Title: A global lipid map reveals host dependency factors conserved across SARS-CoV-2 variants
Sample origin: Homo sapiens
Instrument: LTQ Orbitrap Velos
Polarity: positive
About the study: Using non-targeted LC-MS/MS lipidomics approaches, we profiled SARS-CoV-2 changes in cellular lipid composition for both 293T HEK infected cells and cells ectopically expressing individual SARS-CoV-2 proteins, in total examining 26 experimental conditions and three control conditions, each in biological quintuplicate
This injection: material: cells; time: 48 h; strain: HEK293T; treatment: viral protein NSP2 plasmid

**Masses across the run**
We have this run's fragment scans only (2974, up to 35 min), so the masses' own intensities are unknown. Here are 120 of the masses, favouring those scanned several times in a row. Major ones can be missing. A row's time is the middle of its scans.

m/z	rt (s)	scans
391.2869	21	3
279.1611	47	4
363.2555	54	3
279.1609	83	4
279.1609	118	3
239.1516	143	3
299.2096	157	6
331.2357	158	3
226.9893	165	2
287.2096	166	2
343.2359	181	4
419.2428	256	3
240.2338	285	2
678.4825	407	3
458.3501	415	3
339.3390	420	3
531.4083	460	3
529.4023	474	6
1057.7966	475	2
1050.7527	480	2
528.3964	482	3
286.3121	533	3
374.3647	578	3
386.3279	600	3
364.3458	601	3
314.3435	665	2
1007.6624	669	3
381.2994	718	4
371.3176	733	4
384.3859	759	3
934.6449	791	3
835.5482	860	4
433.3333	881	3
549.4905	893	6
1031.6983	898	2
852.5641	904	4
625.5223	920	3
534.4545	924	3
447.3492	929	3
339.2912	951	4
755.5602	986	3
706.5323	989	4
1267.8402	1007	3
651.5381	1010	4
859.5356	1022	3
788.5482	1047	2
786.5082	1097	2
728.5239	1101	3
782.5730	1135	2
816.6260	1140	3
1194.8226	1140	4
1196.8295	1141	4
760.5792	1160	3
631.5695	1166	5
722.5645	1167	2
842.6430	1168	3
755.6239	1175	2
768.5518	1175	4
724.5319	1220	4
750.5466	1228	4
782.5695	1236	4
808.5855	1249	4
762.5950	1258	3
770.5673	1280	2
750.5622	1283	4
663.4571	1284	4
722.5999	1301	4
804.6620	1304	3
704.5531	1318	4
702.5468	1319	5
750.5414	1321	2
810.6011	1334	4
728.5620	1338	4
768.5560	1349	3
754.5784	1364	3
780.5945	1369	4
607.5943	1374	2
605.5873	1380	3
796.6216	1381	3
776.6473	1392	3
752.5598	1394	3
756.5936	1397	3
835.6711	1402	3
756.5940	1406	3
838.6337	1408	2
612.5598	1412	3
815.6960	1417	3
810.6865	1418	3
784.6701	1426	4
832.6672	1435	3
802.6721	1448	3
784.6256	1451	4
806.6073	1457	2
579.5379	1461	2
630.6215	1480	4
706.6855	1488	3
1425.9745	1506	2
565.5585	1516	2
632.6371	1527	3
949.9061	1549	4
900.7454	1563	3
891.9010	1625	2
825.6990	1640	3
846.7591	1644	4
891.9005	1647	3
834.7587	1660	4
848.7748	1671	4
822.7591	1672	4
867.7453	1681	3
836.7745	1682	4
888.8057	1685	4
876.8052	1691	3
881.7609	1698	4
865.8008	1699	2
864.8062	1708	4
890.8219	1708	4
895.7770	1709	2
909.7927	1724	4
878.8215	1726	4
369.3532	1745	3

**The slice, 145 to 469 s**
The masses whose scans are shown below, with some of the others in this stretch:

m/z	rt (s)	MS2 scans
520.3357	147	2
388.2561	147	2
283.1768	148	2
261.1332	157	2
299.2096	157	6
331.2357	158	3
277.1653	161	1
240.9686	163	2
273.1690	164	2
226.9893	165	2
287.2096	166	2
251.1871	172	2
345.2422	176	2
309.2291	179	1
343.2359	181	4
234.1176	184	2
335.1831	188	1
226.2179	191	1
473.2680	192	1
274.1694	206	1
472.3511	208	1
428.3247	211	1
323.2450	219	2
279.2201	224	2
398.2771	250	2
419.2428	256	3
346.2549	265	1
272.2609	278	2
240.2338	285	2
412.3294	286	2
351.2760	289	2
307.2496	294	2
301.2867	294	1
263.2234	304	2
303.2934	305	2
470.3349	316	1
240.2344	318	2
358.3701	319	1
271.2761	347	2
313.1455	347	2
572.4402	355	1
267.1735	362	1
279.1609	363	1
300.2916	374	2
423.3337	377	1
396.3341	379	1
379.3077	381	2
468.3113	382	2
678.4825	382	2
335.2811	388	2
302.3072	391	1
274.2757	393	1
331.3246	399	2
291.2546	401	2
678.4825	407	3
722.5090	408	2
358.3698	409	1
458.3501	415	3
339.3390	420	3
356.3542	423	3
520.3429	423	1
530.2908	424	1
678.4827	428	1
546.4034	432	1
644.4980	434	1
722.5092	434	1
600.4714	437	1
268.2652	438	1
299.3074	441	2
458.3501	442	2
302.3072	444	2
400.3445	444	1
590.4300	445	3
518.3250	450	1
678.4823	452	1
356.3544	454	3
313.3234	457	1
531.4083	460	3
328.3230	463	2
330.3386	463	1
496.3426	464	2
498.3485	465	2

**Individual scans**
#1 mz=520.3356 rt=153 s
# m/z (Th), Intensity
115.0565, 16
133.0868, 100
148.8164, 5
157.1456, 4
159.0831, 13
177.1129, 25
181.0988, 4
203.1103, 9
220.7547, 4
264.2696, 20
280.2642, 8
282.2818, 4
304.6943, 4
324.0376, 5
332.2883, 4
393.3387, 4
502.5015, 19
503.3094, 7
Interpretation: Composition C22H50NO12+; not identified further. (p = 0.99).
Fragment ions:
  503.3094 C22H47O12+ (loss of NH3)
  282.2818 C18H36NO+
  280.2642 C18H34NO+
  264.2696 C18H34N+
  177.1129 C8H17O4+
  133.0868 C6H13O3+

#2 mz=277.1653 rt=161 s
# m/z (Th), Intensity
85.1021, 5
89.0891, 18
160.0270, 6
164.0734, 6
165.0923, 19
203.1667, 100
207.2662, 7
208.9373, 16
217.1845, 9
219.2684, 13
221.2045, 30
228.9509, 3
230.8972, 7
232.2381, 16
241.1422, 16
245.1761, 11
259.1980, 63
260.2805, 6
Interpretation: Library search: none. No confident formula. By mass alone: 85.1021 C6H13+.

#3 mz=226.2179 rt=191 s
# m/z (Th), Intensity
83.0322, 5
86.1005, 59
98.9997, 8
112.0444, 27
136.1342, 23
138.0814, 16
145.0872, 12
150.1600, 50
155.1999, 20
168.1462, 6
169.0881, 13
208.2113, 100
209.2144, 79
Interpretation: Ion formula probably C14H28NO+. Another ion of the same compound would help confirm this. Some main peaks are unassigned, so the spectrum may be mixed.

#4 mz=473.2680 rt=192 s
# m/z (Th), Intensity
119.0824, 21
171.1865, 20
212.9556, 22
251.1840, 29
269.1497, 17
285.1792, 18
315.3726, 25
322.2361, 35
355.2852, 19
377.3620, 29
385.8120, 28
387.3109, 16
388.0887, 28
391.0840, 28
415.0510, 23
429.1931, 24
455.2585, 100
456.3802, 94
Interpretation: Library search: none. No confident formula. Precursor loses H2O to 455.2585. By mass alone: 171.1865 C10H23N2+, 119.0824 C4H11N2O2+.

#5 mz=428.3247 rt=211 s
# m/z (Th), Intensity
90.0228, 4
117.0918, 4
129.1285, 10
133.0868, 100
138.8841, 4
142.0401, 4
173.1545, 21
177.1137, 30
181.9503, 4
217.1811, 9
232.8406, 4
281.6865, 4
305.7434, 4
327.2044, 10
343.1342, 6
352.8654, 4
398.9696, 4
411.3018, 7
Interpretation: Ion C20H46NO8+, likely [M+NH4]+ of C20H42O8; structure open. (p = 0.97).
Fragment ions:
  327.2044 C14H31O8+
  217.1811 C12H25O3+
  177.1137 C8H17O4+
  173.1545 C10H21O2+
  133.0868 C6H13O3+
  129.1285 C8H17O+
Possible structures for C20H42O8 [M+NH4]+ (probability):
  CCCCCCOCCOCCOCCOCCOCCOCCOCCO, p=51%
  CCC(C)CCOCCOCCOCCOCCOCCOCCOCCO, p=10%
  CC(C)(C)CCOCCOCCOCCOCCOCCOCCOCCO, p=6%
  CCCC(C)COCCOCCOCCOCCOCCOCCOCCO, p=3%
  other, p=30%

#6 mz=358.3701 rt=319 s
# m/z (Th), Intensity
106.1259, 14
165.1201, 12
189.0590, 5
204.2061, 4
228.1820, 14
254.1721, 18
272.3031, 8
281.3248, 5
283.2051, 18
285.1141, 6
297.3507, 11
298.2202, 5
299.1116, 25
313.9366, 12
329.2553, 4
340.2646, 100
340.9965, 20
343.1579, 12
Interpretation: Ion formula probably C22H48NO2+. Some main peaks are unassigned, so the spectrum may be mixed.

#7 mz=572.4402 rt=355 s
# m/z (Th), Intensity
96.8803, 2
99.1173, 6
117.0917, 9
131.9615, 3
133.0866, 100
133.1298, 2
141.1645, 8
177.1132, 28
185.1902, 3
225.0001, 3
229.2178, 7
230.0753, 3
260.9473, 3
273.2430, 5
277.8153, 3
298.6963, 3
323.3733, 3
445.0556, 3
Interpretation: Ion C28H62NO10+, likely [M+NH4]+ of C28H58O10; structure open. (p = 0.98).
Fragment ions:
  273.2430 C16H33O3+
  229.2178 C14H29O2+
  177.1132 C8H17O4+
  141.1645 C10H21+
  133.0866 C6H13O3+
  117.0917 C6H13O2+
  99.1173 C7H15+
Possible structures for C28H58O10 [M+NH4]+ (probability):
  CCCCCCCCCCOCCOCCOCCOCCOCCOCCOCCOCCOCCO, p=50%
  CC(C)CCCCCCCOCCOCCOCCOCCOCCOCCOCCOCCOCCO, p=5%
  other, p=45%

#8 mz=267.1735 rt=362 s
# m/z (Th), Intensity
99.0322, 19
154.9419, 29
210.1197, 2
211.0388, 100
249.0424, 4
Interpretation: Ion formula probably C12H28O4P+. This scan alone may not settle the call. Some main peaks are unassigned, so the spectrum may be mixed.

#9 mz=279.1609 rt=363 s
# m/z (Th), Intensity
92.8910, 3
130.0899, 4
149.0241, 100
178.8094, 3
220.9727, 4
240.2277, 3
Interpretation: Ion C16H23O4+, likely [M+H]+ of C16H22O4; structure open. (p = 0.90). Likely class: Benzene and substituted derivatives.
Fragment ions:
  149.0241 C8H5O3+
Possible structures for C16H22O4 [M+H]+ (probability):
  Dibutyl phthalate, CCCCOC(=O)c1ccccc1C(=O)OCCCC, p=34%
  Diisobutyl phthalate, CC(C)COC(=O)c1ccccc1C(=O)OCC(C)C, p=6%
  Octyl hydrogen phthalate, CCCCCCCCOC(=O)c1ccccc1C(=O)O, p=5%
  other, p=55%

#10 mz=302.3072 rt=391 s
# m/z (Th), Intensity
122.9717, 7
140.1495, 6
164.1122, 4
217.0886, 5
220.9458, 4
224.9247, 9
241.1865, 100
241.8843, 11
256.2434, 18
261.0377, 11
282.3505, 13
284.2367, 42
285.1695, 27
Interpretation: Ion formula probably C18H40NO2+. Some main peaks are unassigned, so the spectrum may be mixed.

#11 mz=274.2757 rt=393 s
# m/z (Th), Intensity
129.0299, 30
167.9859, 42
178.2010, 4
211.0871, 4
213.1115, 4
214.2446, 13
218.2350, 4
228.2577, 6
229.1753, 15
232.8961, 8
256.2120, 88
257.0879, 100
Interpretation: Ion formula probably C16H36NO2+. Some main peaks are unassigned, so the spectrum may be mixed.

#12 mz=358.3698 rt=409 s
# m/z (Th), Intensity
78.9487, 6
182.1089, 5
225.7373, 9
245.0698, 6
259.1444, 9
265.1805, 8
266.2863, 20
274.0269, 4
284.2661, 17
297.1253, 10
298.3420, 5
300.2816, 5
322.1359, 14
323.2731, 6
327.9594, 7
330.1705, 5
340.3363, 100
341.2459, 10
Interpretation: Composition C22H48NO2+; not identified further. (p = 0.94).
Possible structures for C22H44O2 [M+NH4]+ (probability):
  Butyl stearate, CCCCCCCCCCCCCCCCCC(=O)OCCCC, p=10%
  behenic-acid, CCCCCCCCCCCCCCCCCCCCCC(=O)O, p=8%
  other, p=82%

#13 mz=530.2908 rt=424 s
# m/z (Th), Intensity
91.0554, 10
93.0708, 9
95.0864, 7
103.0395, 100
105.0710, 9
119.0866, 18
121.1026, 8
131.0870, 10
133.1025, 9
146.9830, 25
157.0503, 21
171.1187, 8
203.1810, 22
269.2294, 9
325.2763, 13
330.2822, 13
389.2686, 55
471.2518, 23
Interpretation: Ion C26H45NO8P+, likely [M+H]+ of C26H44NO8P; structure open. (p = 0.93).
Fragment ions:
  471.2518 C24H40O7P+ (loss of C2H5NO)
  330.2822 C22H36NO+
  325.2763 C20H37O3+
  203.1810 C15H23+
  171.1187 C13H15+
  157.0503 C7H9O4+
  133.1025 C10H13+
  131.0870 C10H11+
  121.1026 C9H13+
  119.0866 C9H11+
  105.0710 C8H9+
  103.0395 C4H7O3+
  95.0864 C7H11+
  93.0708 C7H9+
  91.0554 C7H7+
Possible structures for C26H44NO8P [M+H]+ (probability):
  CCCCCC=CCC=CCC=CCC=CCCCC(=O)OCC(COP(=O)(O)OCCN)OC=O (in silico), p=7%
  CCCCCC=CCC=CCC=CCC=CCCCC(=O)OC(COC=O)COP(=O)(O)OCCN (in silico), p=6%
  other, p=87%

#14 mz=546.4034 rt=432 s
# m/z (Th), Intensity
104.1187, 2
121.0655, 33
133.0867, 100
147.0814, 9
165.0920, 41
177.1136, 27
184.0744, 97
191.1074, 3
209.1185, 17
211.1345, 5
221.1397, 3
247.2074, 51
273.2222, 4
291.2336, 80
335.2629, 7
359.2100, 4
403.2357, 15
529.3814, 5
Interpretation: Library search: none. No confident formula. By mass alone: 133.0867 C6H13O3+, 121.0655 C8H9O+.

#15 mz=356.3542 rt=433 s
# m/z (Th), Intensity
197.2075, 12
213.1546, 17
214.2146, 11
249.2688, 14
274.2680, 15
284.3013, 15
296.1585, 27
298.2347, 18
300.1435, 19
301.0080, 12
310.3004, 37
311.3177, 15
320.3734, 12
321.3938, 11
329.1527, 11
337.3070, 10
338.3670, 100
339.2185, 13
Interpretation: Ion formula probably C22H46NO2+. Some main peaks are unassigned, so the spectrum may be mixed.

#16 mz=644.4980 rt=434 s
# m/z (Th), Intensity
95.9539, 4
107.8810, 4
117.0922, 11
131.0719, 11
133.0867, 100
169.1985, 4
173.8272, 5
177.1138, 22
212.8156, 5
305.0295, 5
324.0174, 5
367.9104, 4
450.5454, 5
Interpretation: [M+NH4]+ of C32H66O11; a weak lead is CCCCCCCCCCCCOCCOCCOCCOCCOCCOCCOCCOCCOCCOCCO or something close to it. (p = 0.67).
Fragment ions:
  177.1138 C8H17O4+
  133.0867 C6H13O3+
  131.0719 C6H11O3+
  117.0922 C6H13O2+

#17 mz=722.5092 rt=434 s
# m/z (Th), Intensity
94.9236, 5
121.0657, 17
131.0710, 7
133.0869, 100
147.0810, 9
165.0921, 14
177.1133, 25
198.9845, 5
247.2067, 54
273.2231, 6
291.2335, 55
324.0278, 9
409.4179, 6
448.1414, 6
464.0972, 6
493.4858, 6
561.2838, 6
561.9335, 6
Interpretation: [M+NH4]+ of C37H68O12; a weak lead is CCCCCCCCCc1ccc(OCCOCCOCCOCCOCCOCCOCCOCCOCCOCCOCCO)cc1 or something close to it. (p = 0.52).
Fragment ions:
  291.2335 C19H31O2+
  273.2231 C19H29O+
  247.2067 C17H27O+
  177.1133 C8H17O4+
  165.0921 C10H13O2+
  147.0810 C10H11O+
  133.0869 C6H13O3+
  131.0710 C6H11O3+
  121.0657 C8H9O+
Possible structures for C37H68O12 [M+NH4]+ (probability):
  CCCCCCCCCc1ccc(OCCOCCOCCOCCOCCOCCOCCOCCOCCOCCOCCO)cc1, p=39%
  CCCCCCC(C)(C)c1ccc(OCCOCCOCCOCCOCCOCCOCCOCCOCCOCCOCCO)cc1, p=5%
  CCC(C)CCC(CC)c1ccc(OCCOCCOCCOCCOCCOCCOCCOCCOCCOCCOCCO)cc1, p=5%
  CCCCCC(C)(CC)c1ccc(OCCOCCOCCOCCOCCOCCOCCOCCOCCOCCOCCO)cc1, p=4%
  other, p=47%

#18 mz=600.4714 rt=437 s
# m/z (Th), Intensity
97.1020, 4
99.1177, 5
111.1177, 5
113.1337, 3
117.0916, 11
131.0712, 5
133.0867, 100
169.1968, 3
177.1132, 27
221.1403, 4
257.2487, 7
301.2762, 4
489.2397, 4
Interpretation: Likely Polidocanol, CCCCCCCCCCCCOCCOCCOCCOCCOCCOCCOCCOCCOCCO or a close isomer (C30H62O10, [M+NH4]+). (p = 0.75).
Fragment ions:
  257.2487 C16H33O2+
  221.1403 C10H21O5+
  177.1132 C8H17O4+
  133.0867 C6H13O3+
  131.0712 C6H11O3+
  117.0916 C6H13O2+
  111.1177 C8H15+
  99.1177 C7H15+
  97.1020 C7H13+

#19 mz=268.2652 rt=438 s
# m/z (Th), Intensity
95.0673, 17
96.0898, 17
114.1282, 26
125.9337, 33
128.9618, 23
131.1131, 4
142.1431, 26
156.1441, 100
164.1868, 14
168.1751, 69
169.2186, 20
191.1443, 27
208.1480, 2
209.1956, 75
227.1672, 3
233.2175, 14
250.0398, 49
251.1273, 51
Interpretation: Ion formula probably C17H34NO+. This scan alone may not settle the call. Some main peaks are unassigned, so the spectrum may be mixed.

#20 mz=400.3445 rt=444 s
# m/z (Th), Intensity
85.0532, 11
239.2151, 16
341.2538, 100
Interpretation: Ion formula probably C23H46NO4+.

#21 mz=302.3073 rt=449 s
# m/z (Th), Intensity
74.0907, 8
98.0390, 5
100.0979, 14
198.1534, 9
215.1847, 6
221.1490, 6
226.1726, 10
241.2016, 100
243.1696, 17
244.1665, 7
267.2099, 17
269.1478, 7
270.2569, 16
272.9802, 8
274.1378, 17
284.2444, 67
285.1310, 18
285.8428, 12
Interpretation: Ion formula probably C18H40NO2+. Some main peaks are unassigned, so the spectrum may be mixed.

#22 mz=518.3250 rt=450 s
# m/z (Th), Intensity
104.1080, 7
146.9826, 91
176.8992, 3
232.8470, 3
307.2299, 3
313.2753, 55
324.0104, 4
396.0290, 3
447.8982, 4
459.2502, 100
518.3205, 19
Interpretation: Tentatively the lipid LPC 16:0 (C24H50NO7P, [M+Na]+). (p = 0.64).
Fragment ions:
  518.3205 C24H50NNaO7P+ (precursor)
  459.2502 C21H41NaO7P+ (loss of C3H9N)
  313.2753 C19H37O3+
  146.9826 C2H5NaO4P+
  104.1080 C5H14NO+

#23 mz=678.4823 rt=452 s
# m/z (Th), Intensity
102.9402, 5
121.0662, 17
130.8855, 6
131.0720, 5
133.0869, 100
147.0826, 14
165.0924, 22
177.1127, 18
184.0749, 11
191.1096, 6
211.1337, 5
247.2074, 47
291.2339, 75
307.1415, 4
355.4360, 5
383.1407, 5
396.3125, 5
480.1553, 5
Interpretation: [M+NH4]+ of C35H64O11; a weak lead is CCCCCCCCCc1ccc(OCCOCCOCCOCCOCCOCCOCCOCCOCCOCCO)cc1 or something close to it. (p = 0.52). Likely class: Phenol ethers.
Fragment ions:
  396.3125 C23H42NO4+
  307.1415 C13H23O8+
  291.2339 C19H31O2+
  247.2074 C17H27O+
  211.1337 C12H19O3+
  177.1127 C8H17O4+
  165.0924 C10H13O2+
  133.0869 C6H13O3+
  121.0662 C8H9O+
Possible structures for C35H64O11 [M+NH4]+ (probability):
  CCCCCCCCCc1ccc(OCCOCCOCCOCCOCCOCCOCCOCCOCCOCCO)cc1, p=34%
  CC(C)CC(C)CC(C)c1ccc(OCCOCCOCCOCCOCCOCCOCCOCCOCCOCCO)cc1, p=6%
  CCC(C)CCC(CC)c1ccc(OCCOCCOCCOCCOCCOCCOCCOCCOCCOCCO)cc1, p=6%
  CCCCCCC(C)(C)c1ccc(OCCOCCOCCOCCOCCOCCOCCOCCOCCOCCO)cc1, p=4%
  CC(C)CCCCCCc1ccc(OCCOCCOCCOCCOCCOCCOCCOCCOCCOCCO)cc1, p=3%
  other, p=47%

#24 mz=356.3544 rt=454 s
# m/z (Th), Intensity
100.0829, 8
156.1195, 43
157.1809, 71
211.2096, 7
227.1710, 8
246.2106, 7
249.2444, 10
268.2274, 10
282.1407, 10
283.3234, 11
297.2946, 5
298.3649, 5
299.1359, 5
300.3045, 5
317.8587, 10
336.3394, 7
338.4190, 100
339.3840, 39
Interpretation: Ion formula probably C22H46NO2+. Some main peaks are unassigned, so the spectrum may be mixed.

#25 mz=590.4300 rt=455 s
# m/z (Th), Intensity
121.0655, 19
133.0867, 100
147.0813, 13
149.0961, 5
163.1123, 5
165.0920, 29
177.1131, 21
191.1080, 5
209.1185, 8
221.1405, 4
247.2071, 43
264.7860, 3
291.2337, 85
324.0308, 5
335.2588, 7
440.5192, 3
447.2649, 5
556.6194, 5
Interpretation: [M+NH4]+ of C31H56O9; a weak lead is CCCCCCCCCc1ccc(OCCOCCOCCOCCOCCOCCOCCOCCO)cc1 or something close to it. (p = 0.52).
Fragment ions:
  291.2337 C19H31O2+
  247.2071 C17H27O+
  209.1185 C12H17O3+
  191.1080 C12H15O2+
  165.0920 C10H13O2+
  163.1123 C11H15O+
  149.0961 C10H13O+
  147.0813 C10H11O+
  121.0655 C8H9O+
Possible structures for C31H56O9 [M+NH4]+ (probability):
  CCCCCCCCCc1ccc(OCCOCCOCCOCCOCCOCCOCCOCCO)cc1, p=29%
  CCC(C)CCC(CC)c1ccc(OCCOCCOCCOCCOCCOCCOCCOCCO)cc1, p=4%
  CCCCCCC(C)(C)c1ccc(OCCOCCOCCOCCOCCOCCOCCOCCO)cc1, p=4%
  CCCCC(CCCC)c1ccc(OCCOCCOCCOCCOCCOCCOCCOCCO)cc1, p=3%
  other, p=60%

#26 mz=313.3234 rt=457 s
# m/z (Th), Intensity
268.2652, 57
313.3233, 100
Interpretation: Ion C19H41N2O+, likely [M+H]+ of C19H40N2O; structure open. (p = 0.89).
Fragment ions:
  313.3233 C19H41N2O+ (precursor)
  268.2652 C17H34NO+ (loss of C2H7N)
Possible structures for C19H40N2O [M+H]+ (probability):
  N-[3-(dimethylamino)propyl]tetradecanamide, CCCCCCCCCCCCCC(=O)NCCCN(C)C, p=43%
  N-[3-(dimethylamino)propyl]-2-hexyloctanamide, CCCCCCC(CCCCCC)C(=O)NCCCN(C)C, p=7%
  N-[2-(dimethylamino)ethyl]-N-methyltetradecanamide, CCCCCCCCCCCCCC(=O)N(C)CCN(C)C, p=5%
  N-[2-(dimethylamino)ethyl]pentadecanamide, CCCCCCCCCCCCCCC(=O)NCCN(C)C, p=4%
  other, p=41%

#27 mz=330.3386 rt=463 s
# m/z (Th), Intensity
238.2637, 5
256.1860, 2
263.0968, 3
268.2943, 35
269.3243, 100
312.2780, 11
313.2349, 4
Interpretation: Ion formula probably C20H44NO2+. This scan alone may not settle the call. Some main peaks are unassigned, so the spectrum may be mixed.

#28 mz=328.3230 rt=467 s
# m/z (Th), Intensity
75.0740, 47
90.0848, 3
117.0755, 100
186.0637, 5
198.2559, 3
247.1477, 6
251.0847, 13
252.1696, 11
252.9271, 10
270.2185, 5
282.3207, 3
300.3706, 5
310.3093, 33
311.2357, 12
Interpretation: Ion formula probably C20H42NO2+. Some main peaks are unassigned, so the spectrum may be mixed.

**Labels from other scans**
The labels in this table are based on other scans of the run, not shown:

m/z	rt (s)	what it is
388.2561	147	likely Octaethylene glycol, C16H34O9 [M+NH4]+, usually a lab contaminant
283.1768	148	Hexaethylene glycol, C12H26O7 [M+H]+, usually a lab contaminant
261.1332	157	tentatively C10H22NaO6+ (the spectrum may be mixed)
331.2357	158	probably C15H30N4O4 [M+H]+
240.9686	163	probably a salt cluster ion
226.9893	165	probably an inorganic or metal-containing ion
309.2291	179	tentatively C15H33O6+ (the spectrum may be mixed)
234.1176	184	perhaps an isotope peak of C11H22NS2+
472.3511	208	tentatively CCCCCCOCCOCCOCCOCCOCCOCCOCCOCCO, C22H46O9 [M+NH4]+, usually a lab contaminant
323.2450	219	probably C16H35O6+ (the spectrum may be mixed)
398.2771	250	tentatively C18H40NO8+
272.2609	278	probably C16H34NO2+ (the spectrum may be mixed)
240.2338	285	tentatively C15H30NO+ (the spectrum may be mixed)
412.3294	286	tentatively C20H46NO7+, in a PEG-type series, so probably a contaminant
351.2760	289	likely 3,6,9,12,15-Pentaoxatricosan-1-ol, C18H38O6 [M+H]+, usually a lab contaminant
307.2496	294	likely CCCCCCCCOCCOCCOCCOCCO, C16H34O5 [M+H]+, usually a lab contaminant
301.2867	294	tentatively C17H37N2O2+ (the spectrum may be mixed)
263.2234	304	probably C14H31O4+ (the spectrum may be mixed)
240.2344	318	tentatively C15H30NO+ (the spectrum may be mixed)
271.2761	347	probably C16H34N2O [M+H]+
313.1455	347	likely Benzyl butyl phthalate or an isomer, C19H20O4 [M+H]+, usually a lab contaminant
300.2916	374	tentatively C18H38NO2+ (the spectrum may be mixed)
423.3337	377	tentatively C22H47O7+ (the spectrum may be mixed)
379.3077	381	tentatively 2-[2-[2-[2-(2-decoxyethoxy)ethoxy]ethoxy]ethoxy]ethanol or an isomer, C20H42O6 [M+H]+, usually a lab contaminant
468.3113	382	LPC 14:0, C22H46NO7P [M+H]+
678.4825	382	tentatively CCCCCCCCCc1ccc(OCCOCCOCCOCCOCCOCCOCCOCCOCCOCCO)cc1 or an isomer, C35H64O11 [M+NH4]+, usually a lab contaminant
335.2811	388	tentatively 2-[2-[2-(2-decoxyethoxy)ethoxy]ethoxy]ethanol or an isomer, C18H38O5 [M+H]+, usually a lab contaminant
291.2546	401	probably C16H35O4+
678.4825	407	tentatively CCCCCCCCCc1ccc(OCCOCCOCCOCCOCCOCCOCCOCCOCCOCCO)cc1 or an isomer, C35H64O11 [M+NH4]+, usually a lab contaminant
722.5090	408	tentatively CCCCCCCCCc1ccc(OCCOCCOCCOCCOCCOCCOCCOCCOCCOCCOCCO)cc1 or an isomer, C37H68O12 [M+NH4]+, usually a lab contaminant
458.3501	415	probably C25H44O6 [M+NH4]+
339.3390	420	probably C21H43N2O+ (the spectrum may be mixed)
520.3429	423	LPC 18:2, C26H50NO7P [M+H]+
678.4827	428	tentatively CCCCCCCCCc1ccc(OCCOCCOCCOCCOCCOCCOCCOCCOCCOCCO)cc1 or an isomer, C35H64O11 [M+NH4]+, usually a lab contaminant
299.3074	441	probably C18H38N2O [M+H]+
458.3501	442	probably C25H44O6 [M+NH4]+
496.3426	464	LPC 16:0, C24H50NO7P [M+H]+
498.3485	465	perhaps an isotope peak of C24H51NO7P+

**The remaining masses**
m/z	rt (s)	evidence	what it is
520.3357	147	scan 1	C22H50NO12+
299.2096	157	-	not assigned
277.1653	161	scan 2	not assigned
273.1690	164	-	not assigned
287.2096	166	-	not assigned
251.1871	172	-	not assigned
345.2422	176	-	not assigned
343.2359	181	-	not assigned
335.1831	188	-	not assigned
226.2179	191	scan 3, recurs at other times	tentatively C14H28NO+ (the spectrum may be mixed) (perhaps background, or a peak's tail)
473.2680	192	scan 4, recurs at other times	not assigned (perhaps background, or a peak's tail)
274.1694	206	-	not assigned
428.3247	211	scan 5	probably C20H42O8 [M+NH4]+
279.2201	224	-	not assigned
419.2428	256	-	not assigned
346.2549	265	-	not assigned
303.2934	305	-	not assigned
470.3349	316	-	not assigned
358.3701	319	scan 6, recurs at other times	tentatively C22H48NO2+ (the spectrum may be mixed) (perhaps background, or a peak's tail)
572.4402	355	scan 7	probably C28H58O10 [M+NH4]+
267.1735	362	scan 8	tentatively C12H28O4P+ (the spectrum may be mixed)
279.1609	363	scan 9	probably C16H22O4 [M+H]+
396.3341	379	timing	probably [M+NH4]+ of the molecule that gives 379.3077 (C20H42O6), usually a lab contaminant
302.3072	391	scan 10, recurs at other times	tentatively C18H40NO2+ (the spectrum may be mixed) (perhaps background, or a peak's tail)
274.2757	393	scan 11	tentatively C16H36NO2+ (the spectrum may be mixed)
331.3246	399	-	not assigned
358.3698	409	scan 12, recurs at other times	C22H48NO2+ (perhaps background, or a peak's tail)
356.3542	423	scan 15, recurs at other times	tentatively C22H46NO2+ (the spectrum may be mixed) (perhaps background, or a peak's tail)
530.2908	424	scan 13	probably C26H44NO8P [M+H]+
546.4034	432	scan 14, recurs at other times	not assigned (perhaps background, or a peak's tail)
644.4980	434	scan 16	tentatively CCCCCCCCCCCCOCCOCCOCCOCCOCCOCCOCCOCCOCCOCCO or an isomer, C32H66O11 [M+NH4]+, usually a lab contaminant
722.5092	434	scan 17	tentatively CCCCCCCCCc1ccc(OCCOCCOCCOCCOCCOCCOCCOCCOCCOCCOCCO)cc1 or an isomer, C37H68O12 [M+NH4]+, usually a lab contaminant
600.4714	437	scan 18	likely Polidocanol or an isomer, C30H62O10 [M+NH4]+, usually a lab contaminant
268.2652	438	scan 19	tentatively C17H34NO+ (the spectrum may be mixed)
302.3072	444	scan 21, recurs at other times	tentatively C18H40NO2+ (the spectrum may be mixed) (perhaps background, or a peak's tail)
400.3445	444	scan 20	tentatively C23H46NO4+
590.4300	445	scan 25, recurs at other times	tentatively CCCCCCCCCc1ccc(OCCOCCOCCOCCOCCOCCOCCOCCO)cc1 or an isomer, C31H56O9 [M+NH4]+, usually a lab contaminant (perhaps background, or a peak's tail)
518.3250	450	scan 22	tentatively LPC 16:0, C24H50NO7P [M+Na]+
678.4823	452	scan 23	tentatively CCCCCCCCCc1ccc(OCCOCCOCCOCCOCCOCCOCCOCCOCCOCCO)cc1 or an isomer, C35H64O11 [M+NH4]+, usually a lab contaminant
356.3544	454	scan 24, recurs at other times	tentatively C22H46NO2+ (the spectrum may be mixed) (perhaps background, or a peak's tail)
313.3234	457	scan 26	probably C19H40N2O [M+H]+
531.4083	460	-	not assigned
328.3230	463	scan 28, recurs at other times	tentatively C20H42NO2+ (the spectrum may be mixed) (perhaps background, or a peak's tail)
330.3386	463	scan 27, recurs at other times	tentatively C20H44NO2+ (the spectrum may be mixed) (perhaps background, or a peak's tail)

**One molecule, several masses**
- At 381 s, 2 masses probably come from one molecule, tentatively 2-[2-[2-[2-(2-decoxyethoxy)ethoxy]ethoxy]ethoxy]ethanol or an isomer (C20H42O6), usually a lab contaminant: 379.3077 [M+H]+ and 396.3341 [M+NH4]+.